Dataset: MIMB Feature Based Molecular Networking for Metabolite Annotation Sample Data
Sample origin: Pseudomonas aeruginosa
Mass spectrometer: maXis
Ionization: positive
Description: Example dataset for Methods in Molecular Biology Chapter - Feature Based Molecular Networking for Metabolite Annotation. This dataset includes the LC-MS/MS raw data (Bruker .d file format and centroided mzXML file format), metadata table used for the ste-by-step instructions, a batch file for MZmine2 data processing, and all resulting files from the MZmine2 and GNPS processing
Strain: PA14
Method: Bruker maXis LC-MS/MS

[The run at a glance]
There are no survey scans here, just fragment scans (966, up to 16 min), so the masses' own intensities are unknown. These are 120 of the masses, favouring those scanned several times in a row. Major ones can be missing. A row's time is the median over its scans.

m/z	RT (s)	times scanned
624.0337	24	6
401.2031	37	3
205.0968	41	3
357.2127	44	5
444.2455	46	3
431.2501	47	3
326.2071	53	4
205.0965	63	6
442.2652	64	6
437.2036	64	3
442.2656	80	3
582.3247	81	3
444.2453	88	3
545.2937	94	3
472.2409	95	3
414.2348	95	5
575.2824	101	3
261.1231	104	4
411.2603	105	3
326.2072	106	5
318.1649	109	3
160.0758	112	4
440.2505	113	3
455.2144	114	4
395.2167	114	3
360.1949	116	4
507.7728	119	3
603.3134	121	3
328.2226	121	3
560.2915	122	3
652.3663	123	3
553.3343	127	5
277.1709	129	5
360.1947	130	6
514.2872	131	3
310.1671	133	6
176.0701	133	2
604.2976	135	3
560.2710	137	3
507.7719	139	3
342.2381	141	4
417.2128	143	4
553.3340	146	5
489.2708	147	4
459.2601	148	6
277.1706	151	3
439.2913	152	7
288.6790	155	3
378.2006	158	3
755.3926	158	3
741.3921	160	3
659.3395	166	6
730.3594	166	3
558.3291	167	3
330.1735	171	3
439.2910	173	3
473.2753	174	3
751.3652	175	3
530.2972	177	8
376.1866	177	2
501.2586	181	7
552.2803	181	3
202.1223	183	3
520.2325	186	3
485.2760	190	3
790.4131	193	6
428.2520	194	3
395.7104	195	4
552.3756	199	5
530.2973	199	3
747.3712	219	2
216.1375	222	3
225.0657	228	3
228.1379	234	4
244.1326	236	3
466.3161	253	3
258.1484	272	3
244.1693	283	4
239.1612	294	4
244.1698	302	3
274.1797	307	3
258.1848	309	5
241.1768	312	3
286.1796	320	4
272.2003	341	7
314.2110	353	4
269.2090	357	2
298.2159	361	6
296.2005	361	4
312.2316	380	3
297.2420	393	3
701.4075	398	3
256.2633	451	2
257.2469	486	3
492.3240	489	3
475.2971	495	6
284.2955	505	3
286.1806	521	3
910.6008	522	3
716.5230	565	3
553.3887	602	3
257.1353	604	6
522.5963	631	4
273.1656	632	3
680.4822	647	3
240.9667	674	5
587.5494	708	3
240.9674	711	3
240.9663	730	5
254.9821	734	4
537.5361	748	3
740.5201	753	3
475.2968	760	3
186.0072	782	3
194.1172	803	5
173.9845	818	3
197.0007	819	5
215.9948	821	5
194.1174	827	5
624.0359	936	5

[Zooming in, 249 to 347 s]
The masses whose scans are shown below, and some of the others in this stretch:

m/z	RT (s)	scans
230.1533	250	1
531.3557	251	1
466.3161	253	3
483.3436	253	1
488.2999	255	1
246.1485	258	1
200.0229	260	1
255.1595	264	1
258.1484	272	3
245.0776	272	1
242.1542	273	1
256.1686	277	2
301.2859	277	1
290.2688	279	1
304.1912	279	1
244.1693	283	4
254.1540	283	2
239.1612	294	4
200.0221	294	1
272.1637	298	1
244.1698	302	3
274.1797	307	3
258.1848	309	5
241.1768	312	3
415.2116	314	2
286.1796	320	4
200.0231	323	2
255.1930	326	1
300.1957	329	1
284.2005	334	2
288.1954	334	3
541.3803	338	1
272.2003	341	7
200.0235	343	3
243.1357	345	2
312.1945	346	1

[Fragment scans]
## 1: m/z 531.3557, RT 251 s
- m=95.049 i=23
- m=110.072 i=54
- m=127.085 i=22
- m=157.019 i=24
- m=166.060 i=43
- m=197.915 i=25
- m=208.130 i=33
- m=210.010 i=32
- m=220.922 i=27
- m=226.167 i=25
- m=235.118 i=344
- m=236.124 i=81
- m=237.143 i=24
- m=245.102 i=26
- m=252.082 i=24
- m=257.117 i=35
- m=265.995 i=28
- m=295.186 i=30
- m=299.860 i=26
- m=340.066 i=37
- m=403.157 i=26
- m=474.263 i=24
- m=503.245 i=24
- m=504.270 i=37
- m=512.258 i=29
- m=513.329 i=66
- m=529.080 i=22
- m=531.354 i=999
Low-mass fragments fit 95.049 C6H7O+. No confident formula. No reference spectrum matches.

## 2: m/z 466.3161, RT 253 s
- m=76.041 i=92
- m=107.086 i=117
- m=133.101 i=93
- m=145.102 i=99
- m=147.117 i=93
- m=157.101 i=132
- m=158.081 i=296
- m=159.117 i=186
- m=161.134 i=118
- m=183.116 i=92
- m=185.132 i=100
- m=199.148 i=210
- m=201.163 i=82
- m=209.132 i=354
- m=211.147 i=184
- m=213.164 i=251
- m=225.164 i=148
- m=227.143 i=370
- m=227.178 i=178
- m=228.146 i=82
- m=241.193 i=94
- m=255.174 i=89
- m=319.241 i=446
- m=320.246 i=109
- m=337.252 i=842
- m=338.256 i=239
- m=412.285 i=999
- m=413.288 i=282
C26H43NO6, seen as [M+H]+. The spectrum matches glycocholic acid, CC(CCC(=O)NCC(=O)O)C1CCC2C3C(O)CC4CC(O)CCC4(C)C3CC(O)C12C (MSI level 2).
Peak assignments:
- 412.285 C26H38NO3+ (3 H2O lost)
- 337.252 C24H33O+
- 319.241 C24H31+
- 227.178 C17H23+
- 227.143 C16H19O+
- 225.164 C17H21+
- 213.164 C16H21+
- 211.147 C16H19+
- 209.132 C16H17+
- 201.163 C15H21+
- 199.148 C15H19+
- 185.132 C14H17+
- 183.116 C14H15+
- 159.117 C12H15+
- 158.081 C7H12NO3+ (*C(C)CCC(=O)NCC(=O)O)
- 157.101 C12H13+
- 147.117 C11H15+
- 145.102 C11H13+
- 133.101 C10H13+
- 107.086 C8H11+

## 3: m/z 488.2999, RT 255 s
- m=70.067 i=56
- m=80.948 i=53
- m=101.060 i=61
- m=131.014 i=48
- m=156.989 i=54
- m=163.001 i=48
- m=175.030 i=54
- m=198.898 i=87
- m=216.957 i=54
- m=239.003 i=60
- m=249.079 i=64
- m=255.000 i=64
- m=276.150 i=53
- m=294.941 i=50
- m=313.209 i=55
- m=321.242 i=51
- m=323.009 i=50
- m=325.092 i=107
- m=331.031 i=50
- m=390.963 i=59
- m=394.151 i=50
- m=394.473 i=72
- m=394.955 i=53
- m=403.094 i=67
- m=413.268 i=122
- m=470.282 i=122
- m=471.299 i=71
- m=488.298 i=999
Elutes with scan 2, and together they fit one molecule, C26H43NO6, as [M+H]+ there and [M+Na]+ here. That would make the ion C26H43NNaO6+.

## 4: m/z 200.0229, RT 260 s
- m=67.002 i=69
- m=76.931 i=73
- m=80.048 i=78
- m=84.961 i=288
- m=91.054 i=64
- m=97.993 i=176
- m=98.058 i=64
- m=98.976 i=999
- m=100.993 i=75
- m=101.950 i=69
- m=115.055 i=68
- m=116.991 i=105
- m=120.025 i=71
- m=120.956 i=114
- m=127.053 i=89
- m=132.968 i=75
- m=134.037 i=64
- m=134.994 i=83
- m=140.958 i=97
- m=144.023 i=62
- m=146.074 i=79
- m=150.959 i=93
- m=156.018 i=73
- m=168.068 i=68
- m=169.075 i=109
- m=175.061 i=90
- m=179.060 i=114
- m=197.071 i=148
Low-mass fragments fit 80.048 C5H6N+. No confident formula. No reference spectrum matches.

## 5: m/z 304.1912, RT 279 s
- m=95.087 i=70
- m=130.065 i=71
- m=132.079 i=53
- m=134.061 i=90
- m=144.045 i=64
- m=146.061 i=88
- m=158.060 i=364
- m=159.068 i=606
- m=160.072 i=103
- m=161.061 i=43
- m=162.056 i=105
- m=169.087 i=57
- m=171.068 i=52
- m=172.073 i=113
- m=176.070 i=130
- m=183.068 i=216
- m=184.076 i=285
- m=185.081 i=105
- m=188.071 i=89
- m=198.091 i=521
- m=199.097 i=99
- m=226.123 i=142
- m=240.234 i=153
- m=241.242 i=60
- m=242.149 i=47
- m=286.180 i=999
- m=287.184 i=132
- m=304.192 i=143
Ion formula C18H26NO3+; adduct and structure open. A better scan would help confirm this. (p = 0.98).
Peak assignments:
- 304.192 C18H26NO3+ (precursor)
- 286.180 C18H24NO2+ (H2O lost)
- 226.123 C15H16NO+
- 188.071 C11H10NO2+ (C7H16O lost)
- 176.070 C10H10NO2+ (C8H16O lost)
- 159.068 C10H9NO+•
- 158.060 C10H8NO+ (C8H18O2 lost)
- 144.045 C9H6NO+ (C9H20O2 lost)
- 130.065 C9H8N+ (C9H18O3 lost)

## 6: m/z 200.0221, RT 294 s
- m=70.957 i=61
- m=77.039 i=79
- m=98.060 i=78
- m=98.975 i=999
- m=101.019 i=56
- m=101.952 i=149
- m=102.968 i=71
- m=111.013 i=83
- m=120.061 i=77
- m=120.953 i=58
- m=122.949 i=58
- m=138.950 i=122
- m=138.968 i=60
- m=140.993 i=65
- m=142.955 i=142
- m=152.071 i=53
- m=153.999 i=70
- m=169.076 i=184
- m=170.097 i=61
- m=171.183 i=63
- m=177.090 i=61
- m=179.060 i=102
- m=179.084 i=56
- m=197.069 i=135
No confident formula. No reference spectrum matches.

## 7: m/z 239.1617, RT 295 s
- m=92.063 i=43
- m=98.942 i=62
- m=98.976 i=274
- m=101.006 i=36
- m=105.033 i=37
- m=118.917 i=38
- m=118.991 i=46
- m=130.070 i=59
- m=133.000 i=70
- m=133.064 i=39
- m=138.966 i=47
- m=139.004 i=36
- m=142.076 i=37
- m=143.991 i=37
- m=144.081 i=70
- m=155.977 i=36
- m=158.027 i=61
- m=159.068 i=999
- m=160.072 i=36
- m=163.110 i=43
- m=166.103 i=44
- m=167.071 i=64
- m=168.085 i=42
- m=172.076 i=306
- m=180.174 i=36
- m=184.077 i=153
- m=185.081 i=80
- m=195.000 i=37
No confident formula. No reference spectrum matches.

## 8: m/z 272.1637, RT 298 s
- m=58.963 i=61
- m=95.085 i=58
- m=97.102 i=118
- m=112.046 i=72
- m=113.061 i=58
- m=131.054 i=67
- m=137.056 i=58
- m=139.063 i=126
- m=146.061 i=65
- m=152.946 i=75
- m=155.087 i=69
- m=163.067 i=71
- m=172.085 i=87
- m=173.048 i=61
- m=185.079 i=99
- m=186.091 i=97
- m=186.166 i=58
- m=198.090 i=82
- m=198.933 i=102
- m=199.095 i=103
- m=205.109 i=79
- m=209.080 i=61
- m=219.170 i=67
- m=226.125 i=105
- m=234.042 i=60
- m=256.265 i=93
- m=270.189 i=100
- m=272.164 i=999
Best ion formula, uncertain: C17H22NO2+.

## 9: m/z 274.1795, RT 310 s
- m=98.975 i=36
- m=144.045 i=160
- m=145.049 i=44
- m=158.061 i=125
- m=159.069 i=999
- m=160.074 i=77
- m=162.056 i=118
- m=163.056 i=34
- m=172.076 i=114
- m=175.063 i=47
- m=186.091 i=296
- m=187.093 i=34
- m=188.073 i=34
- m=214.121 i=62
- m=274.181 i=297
Likely formula C17H23NO2 ([M+H]+, ion C17H24NO2+). (p = 0.97).
Peak assignments:
- 274.181 C17H24NO2+ (precursor)
- 186.091 C12H12NO+ (C5H12O lost)
- 172.076 C11H10NO+ (C6H14O lost)
- 159.069 C10H9NO+•
- 144.045 C9H6NO+ (C8H18O lost)
Structure candidates for C17H23NO2 [M+H]+, most likely first:
- 2-n-octyl-4-hydroxyquinoline N-oxide, CCCCCCCCc1cc(O)c2ccccc2[n+]1[O-] 48%
- 2-heptyl-1-methoxy-4(1H)-quinolinone, CCCCCCCc1cc(=O)c2ccccc2n1OC 5%
- none of these 47%

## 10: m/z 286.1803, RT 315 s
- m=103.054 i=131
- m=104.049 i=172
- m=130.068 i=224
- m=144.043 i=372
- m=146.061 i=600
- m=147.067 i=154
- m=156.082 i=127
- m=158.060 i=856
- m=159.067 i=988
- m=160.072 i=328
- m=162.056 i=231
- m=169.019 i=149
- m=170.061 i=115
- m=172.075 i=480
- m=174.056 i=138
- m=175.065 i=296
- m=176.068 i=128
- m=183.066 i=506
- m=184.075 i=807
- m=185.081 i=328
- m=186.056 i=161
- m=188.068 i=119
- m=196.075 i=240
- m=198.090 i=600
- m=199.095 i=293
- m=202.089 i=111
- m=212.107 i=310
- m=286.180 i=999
Tentative formulas, best first: C18H24NO2+ 0.68. If right, neutral C18H23NO2, [M+H]+. If C18H24NO2+: fragments: 212.107 C14H14NO+, 174.056 C10H8NO2+, 172.075 C11H10NO+, 162.056 C9H8NO2+, 158.060 C10H8NO+, 104.049 C7H6N+, 103.054 C8H7+. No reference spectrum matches.

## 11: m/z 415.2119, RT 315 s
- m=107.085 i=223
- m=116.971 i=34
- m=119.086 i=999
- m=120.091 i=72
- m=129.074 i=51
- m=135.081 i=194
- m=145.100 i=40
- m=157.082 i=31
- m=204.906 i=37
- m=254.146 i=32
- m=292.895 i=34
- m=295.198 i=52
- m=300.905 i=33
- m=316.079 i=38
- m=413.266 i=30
Best ion formula, uncertain: C24H31O6+. (p = 0.59).
Peak assignments:
- 135.081 C9H11O+
- 119.086 C9H11+
- 107.085 C8H11+
Structure candidates, most likely first:
- COCC(Cc1ccc(OC)c(OC)c1)C(COC)Cc1cc(OC)c2c(c1)OCO2 as [M+H-H2O]+ 19%
- Dimethyldibenzylidene sorbitol, Cc1ccc(C2OC3COC(c4ccc(C)c(C)c4)OC3C(C(O)CO)O2)cc1C as [M+H]+ 8%
- CCc1ccc(C2OC3COC(c4ccc(CC)cc4)OC3C(C(O)CO)O2)cc1 as [M+H]+ 5%
- none of these 68%

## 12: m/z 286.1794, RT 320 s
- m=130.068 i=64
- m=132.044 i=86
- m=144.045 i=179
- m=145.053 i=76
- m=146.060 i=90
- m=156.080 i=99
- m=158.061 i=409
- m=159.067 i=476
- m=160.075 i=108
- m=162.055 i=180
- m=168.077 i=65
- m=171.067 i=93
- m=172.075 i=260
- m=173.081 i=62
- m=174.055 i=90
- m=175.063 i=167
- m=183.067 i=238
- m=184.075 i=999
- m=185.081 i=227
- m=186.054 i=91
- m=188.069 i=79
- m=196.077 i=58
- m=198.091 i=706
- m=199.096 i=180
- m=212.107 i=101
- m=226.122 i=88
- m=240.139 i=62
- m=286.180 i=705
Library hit: CCCCCC=CCc1c(C)c(O)c2ccccc2[n+]1[O-]; C18H23NO2; [M+H]+.
Peak assignments:
- 286.180 C18H24NO2+ (precursor)
- 240.139 C16H18NO+ (C2H6O lost)
- 226.122 C15H16NO+ (C3H8O lost)
- 212.107 C14H14NO+ (C4H10O lost)
- 198.091 C13H12NO+ (C5H12O lost)
- 186.054 C11H8NO2+ (C7H16 lost)
- 184.075 C12H10NO+ (C6H14O lost)
- 183.067 C12H9NO+•
- 175.063 C10H9NO2+•
- 174.055 C10H8NO2+ (*c1c(C)c(O)c2ccccc2[n+]1[O-])
- 172.075 C11H10NO+ (C7H14O lost)
- 162.055 C9H8NO2+ (C9H16 lost)
- 160.075 C10H10NO+ (C8H14O lost)
- 159.067 C10H9NO+•
- 158.061 C10H8NO+ (C8H16O lost)
- 156.080 C11H10N+ (C7H14O2 lost)
- 146.060 C9H8NO+ (C9H16O lost)
- 144.045 C9H6NO+ (C9H18O lost)
- 132.044 C8H6NO+ (C10H18O lost)

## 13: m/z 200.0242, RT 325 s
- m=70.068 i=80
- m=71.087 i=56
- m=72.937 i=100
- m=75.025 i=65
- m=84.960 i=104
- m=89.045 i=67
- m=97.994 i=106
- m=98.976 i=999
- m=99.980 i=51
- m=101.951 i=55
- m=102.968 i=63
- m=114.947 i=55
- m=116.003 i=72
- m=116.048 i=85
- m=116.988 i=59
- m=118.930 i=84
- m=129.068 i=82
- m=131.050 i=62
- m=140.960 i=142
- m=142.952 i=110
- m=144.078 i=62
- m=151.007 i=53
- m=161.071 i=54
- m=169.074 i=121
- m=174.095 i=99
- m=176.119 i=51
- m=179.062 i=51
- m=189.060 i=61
Likely inorganic or metal-containing ion. A better scan would help confirm this. (p = 0.70)

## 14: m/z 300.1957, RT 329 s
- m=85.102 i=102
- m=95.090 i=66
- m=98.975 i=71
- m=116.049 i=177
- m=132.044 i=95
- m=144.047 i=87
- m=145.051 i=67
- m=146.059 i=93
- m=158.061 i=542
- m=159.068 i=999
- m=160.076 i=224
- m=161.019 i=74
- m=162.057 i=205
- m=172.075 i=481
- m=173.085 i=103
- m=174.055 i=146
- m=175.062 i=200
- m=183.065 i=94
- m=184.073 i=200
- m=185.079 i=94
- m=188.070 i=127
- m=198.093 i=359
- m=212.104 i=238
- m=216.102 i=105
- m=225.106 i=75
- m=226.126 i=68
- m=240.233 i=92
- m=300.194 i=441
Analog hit: a known compound | CCCCCC=CCc1c(C)c(O)c2ccccc2[n+]1[O-] | [M+H]+ | delta +14.0157 | +CH2. That gives C19H25NO2 ([M+H]+). The link is tentative.
Peak assignments:
- 300.194 C19H26NO2+ (precursor)
- 216.102 C13H14NO2+ (C6H12 lost)
- 188.070 C11H10NO2+ (C8H16 lost)
- 175.062 C10H9NO2+•
- 174.055 C10H8NO2+ (C9H18 lost)
- 172.075 C11H10NO+ (C8H16O lost)
- 160.076 C10H10NO+ (C9H16O lost)
- 159.068 C10H9NO+•
- 158.061 C10H8NO+ (C9H18O lost)
- 146.059 C9H8NO+ (C10H18O lost)
- 132.044 C8H6NO+ (C11H20O lost)
- 116.049 C8H6N+ (C11H20O2 lost)

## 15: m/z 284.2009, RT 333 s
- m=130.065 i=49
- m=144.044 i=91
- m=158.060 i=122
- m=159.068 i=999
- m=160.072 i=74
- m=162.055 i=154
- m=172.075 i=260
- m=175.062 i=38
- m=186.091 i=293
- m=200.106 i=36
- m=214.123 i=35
Likely formula C19H25NO ([M+H]+, ion C19H26NO+). (p = 0.87).
Peak assignments:
- 186.091 C12H12NO+ (C7H14 lost)
- 172.075 C11H10NO+ (C8H16 lost)
- 159.068 C10H9NO+•
- 158.060 C10H8NO+ (C9H18 lost)
- 144.044 C9H6NO+ (C10H20 lost)
- 130.065 C9H8N+ (C10H18O lost)
Structure candidates for C19H25NO [M+H]+, most likely first:
- CCCCCCCC=CCc1cc(=O)c2ccccc2[nH]1 (in silico) 10%
- none of these 90%

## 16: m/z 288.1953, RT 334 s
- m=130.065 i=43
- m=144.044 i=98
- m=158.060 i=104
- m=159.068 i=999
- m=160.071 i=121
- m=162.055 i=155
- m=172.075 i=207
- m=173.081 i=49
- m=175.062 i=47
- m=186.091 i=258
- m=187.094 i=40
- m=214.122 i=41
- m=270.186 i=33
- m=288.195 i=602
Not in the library, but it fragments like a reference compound (CCCCCCCCCc1c(C)c(O)c2ccccc2[n+]1[O-]) offset by -14.0157 = -CH2. Formula C18H25NO2, [M+H]+. Most simply one CH2 fewer (demethylated form or lower homolog), position undetermined. The scaffold is a hypothesis.
Peak assignments:
- 288.195 C18H26NO2+ (precursor)
- 270.186 C18H24NO+ (H2O lost)
- 214.122 C14H16NO+ (C4H10O lost)
- 186.091 C12H12NO+ (C6H14O lost)
- 172.075 C11H10NO+ (C7H16O lost)
- 162.055 C9H8NO2+ (C9H18 lost)
- 159.068 C10H9NO+•
- 158.060 C10H8NO+ (C8H18O lost)
- 144.044 C9H6NO+ (C9H20O lost)
- 130.065 C9H8N+ (C9H18O2 lost)

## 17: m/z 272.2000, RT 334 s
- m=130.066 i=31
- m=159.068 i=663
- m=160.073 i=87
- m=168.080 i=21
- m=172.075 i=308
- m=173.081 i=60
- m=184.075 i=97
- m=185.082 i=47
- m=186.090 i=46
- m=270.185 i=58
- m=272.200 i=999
Ion formula C18H26NO+; adduct and structure open. (p = 1.00). Likely class: Quinolines and derivatives.
Peak assignments:
- 272.200 C18H26NO+ (precursor)
- 186.090 C12H12NO+ (C6H14 lost)
- 172.075 C11H10NO+ (C7H16 lost)
- 159.068 C10H9NO+•
- 130.066 C9H8N+ (C9H18O lost)

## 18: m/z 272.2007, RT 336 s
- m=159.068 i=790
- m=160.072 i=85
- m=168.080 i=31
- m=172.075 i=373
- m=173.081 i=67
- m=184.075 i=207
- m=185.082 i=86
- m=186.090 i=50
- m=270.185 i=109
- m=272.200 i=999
Tentatively 2-Nonylquinolin-4(1h)-One, CCCCCCCCCc1cc(=O)c2ccccc2[nH]1 (C18H25NO, [M+H]+). (p = 0.65).
Peak assignments:
- 272.200 C18H26NO+ (precursor)
- 172.075 C11H10NO+ (C7H16 lost)
- 159.068 C10H9NO+•
Structure candidates for C18H25NO [M+H]+, most likely first:
- 2-Nonylquinolin-4(1h)-One, CCCCCCCCCc1cc(=O)c2ccccc2[nH]1 65%
- 3-methyl-2-octyl-1H-quinolin-4-one, CCCCCCCCc1[nH]c2ccccc2c(=O)c1C 4%
- none of these 31%

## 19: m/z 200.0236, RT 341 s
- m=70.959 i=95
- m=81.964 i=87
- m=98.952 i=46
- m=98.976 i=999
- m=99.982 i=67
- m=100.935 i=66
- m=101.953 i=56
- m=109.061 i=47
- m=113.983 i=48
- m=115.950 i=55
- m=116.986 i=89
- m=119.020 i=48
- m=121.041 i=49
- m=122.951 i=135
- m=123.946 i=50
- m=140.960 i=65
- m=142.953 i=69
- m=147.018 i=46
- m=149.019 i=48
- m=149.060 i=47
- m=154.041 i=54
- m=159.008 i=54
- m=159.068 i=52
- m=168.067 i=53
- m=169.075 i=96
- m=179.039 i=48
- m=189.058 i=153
Likely inorganic or metal-containing ion. A better scan would help confirm this. (p = 0.75)

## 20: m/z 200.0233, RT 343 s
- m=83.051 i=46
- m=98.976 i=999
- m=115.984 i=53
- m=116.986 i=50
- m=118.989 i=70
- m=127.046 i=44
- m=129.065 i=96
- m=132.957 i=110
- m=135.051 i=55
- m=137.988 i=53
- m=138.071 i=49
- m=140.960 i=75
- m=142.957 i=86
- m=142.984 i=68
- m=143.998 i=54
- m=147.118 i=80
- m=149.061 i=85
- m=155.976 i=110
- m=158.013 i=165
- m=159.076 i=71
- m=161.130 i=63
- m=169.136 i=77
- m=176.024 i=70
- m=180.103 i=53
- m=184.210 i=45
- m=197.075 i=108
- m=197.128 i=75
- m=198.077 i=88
Likely inorganic or metal-containing ion. A better scan would help confirm this. (p = 0.76)

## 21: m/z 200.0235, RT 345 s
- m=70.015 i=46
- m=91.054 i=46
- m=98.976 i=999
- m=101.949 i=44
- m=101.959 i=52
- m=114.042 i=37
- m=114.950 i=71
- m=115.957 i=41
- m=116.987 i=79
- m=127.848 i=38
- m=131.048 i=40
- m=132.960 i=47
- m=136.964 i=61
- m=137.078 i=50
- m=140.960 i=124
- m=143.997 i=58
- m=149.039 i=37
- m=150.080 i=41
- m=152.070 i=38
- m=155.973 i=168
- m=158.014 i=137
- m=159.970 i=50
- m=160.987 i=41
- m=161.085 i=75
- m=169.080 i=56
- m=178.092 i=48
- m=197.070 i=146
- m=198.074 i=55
Likely inorganic or metal-containing ion. A better scan would help confirm this. (p = 0.73)

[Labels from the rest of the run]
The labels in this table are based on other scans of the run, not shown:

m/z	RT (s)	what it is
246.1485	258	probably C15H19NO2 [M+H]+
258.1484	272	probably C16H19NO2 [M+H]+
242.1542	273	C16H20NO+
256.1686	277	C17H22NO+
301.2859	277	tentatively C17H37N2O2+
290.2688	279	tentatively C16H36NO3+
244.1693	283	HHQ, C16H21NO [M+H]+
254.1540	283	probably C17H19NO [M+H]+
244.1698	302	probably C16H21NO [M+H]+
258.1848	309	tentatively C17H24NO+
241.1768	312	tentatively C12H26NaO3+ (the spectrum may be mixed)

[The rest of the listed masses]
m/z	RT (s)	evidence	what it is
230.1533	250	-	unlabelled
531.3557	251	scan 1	unlabelled
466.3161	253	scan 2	putatively glycocholic acid, C26H43NO6 [M+H]+
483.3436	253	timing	probably [M+NH4]+ of the molecule that gives 466.3161 (putatively glycocholic acid)
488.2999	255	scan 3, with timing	probably [M+Na]+ of the molecule that gives 466.3161 (putatively glycocholic acid)
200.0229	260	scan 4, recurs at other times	unlabelled (perhaps background, or a peak's tail)
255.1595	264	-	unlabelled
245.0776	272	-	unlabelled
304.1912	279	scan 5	probably C18H26NO3+
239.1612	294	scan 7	unlabelled
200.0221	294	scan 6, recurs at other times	unlabelled (perhaps background, or a peak's tail)
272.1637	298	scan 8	tentatively C17H22NO2+
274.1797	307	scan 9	probably C17H23NO2 [M+H]+
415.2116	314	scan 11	tentatively C24H31O6+
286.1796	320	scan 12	putatively CCCCCC=CCc1c(C)c(O)c2ccccc2[n+]1[O-], C18H23NO2 [M+H]+
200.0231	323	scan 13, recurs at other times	probably an inorganic or metal-containing ion (perhaps background, or a peak's tail)
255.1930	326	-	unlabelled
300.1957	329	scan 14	probably C19H25NO2 [M+H]+
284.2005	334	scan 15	probably C19H25NO [M+H]+
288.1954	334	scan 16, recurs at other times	probably C18H25NO2 [M+H]+ (perhaps background, or a peak's tail)
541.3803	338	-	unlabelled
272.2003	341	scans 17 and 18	tentatively 2-Nonylquinolin-4(1h)-One, C18H25NO [M+H]+
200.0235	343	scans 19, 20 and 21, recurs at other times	probably an inorganic or metal-containing ion (perhaps background, or a peak's tail)
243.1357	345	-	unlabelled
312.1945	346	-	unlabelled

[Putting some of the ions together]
- At 253 s, 3 masses probably come from one molecule, putatively glycocholic acid (C26H43NO6): 466.3161 [M+H]+, 488.2999 [M+Na]+ and 483.3436 [M+NH4]+.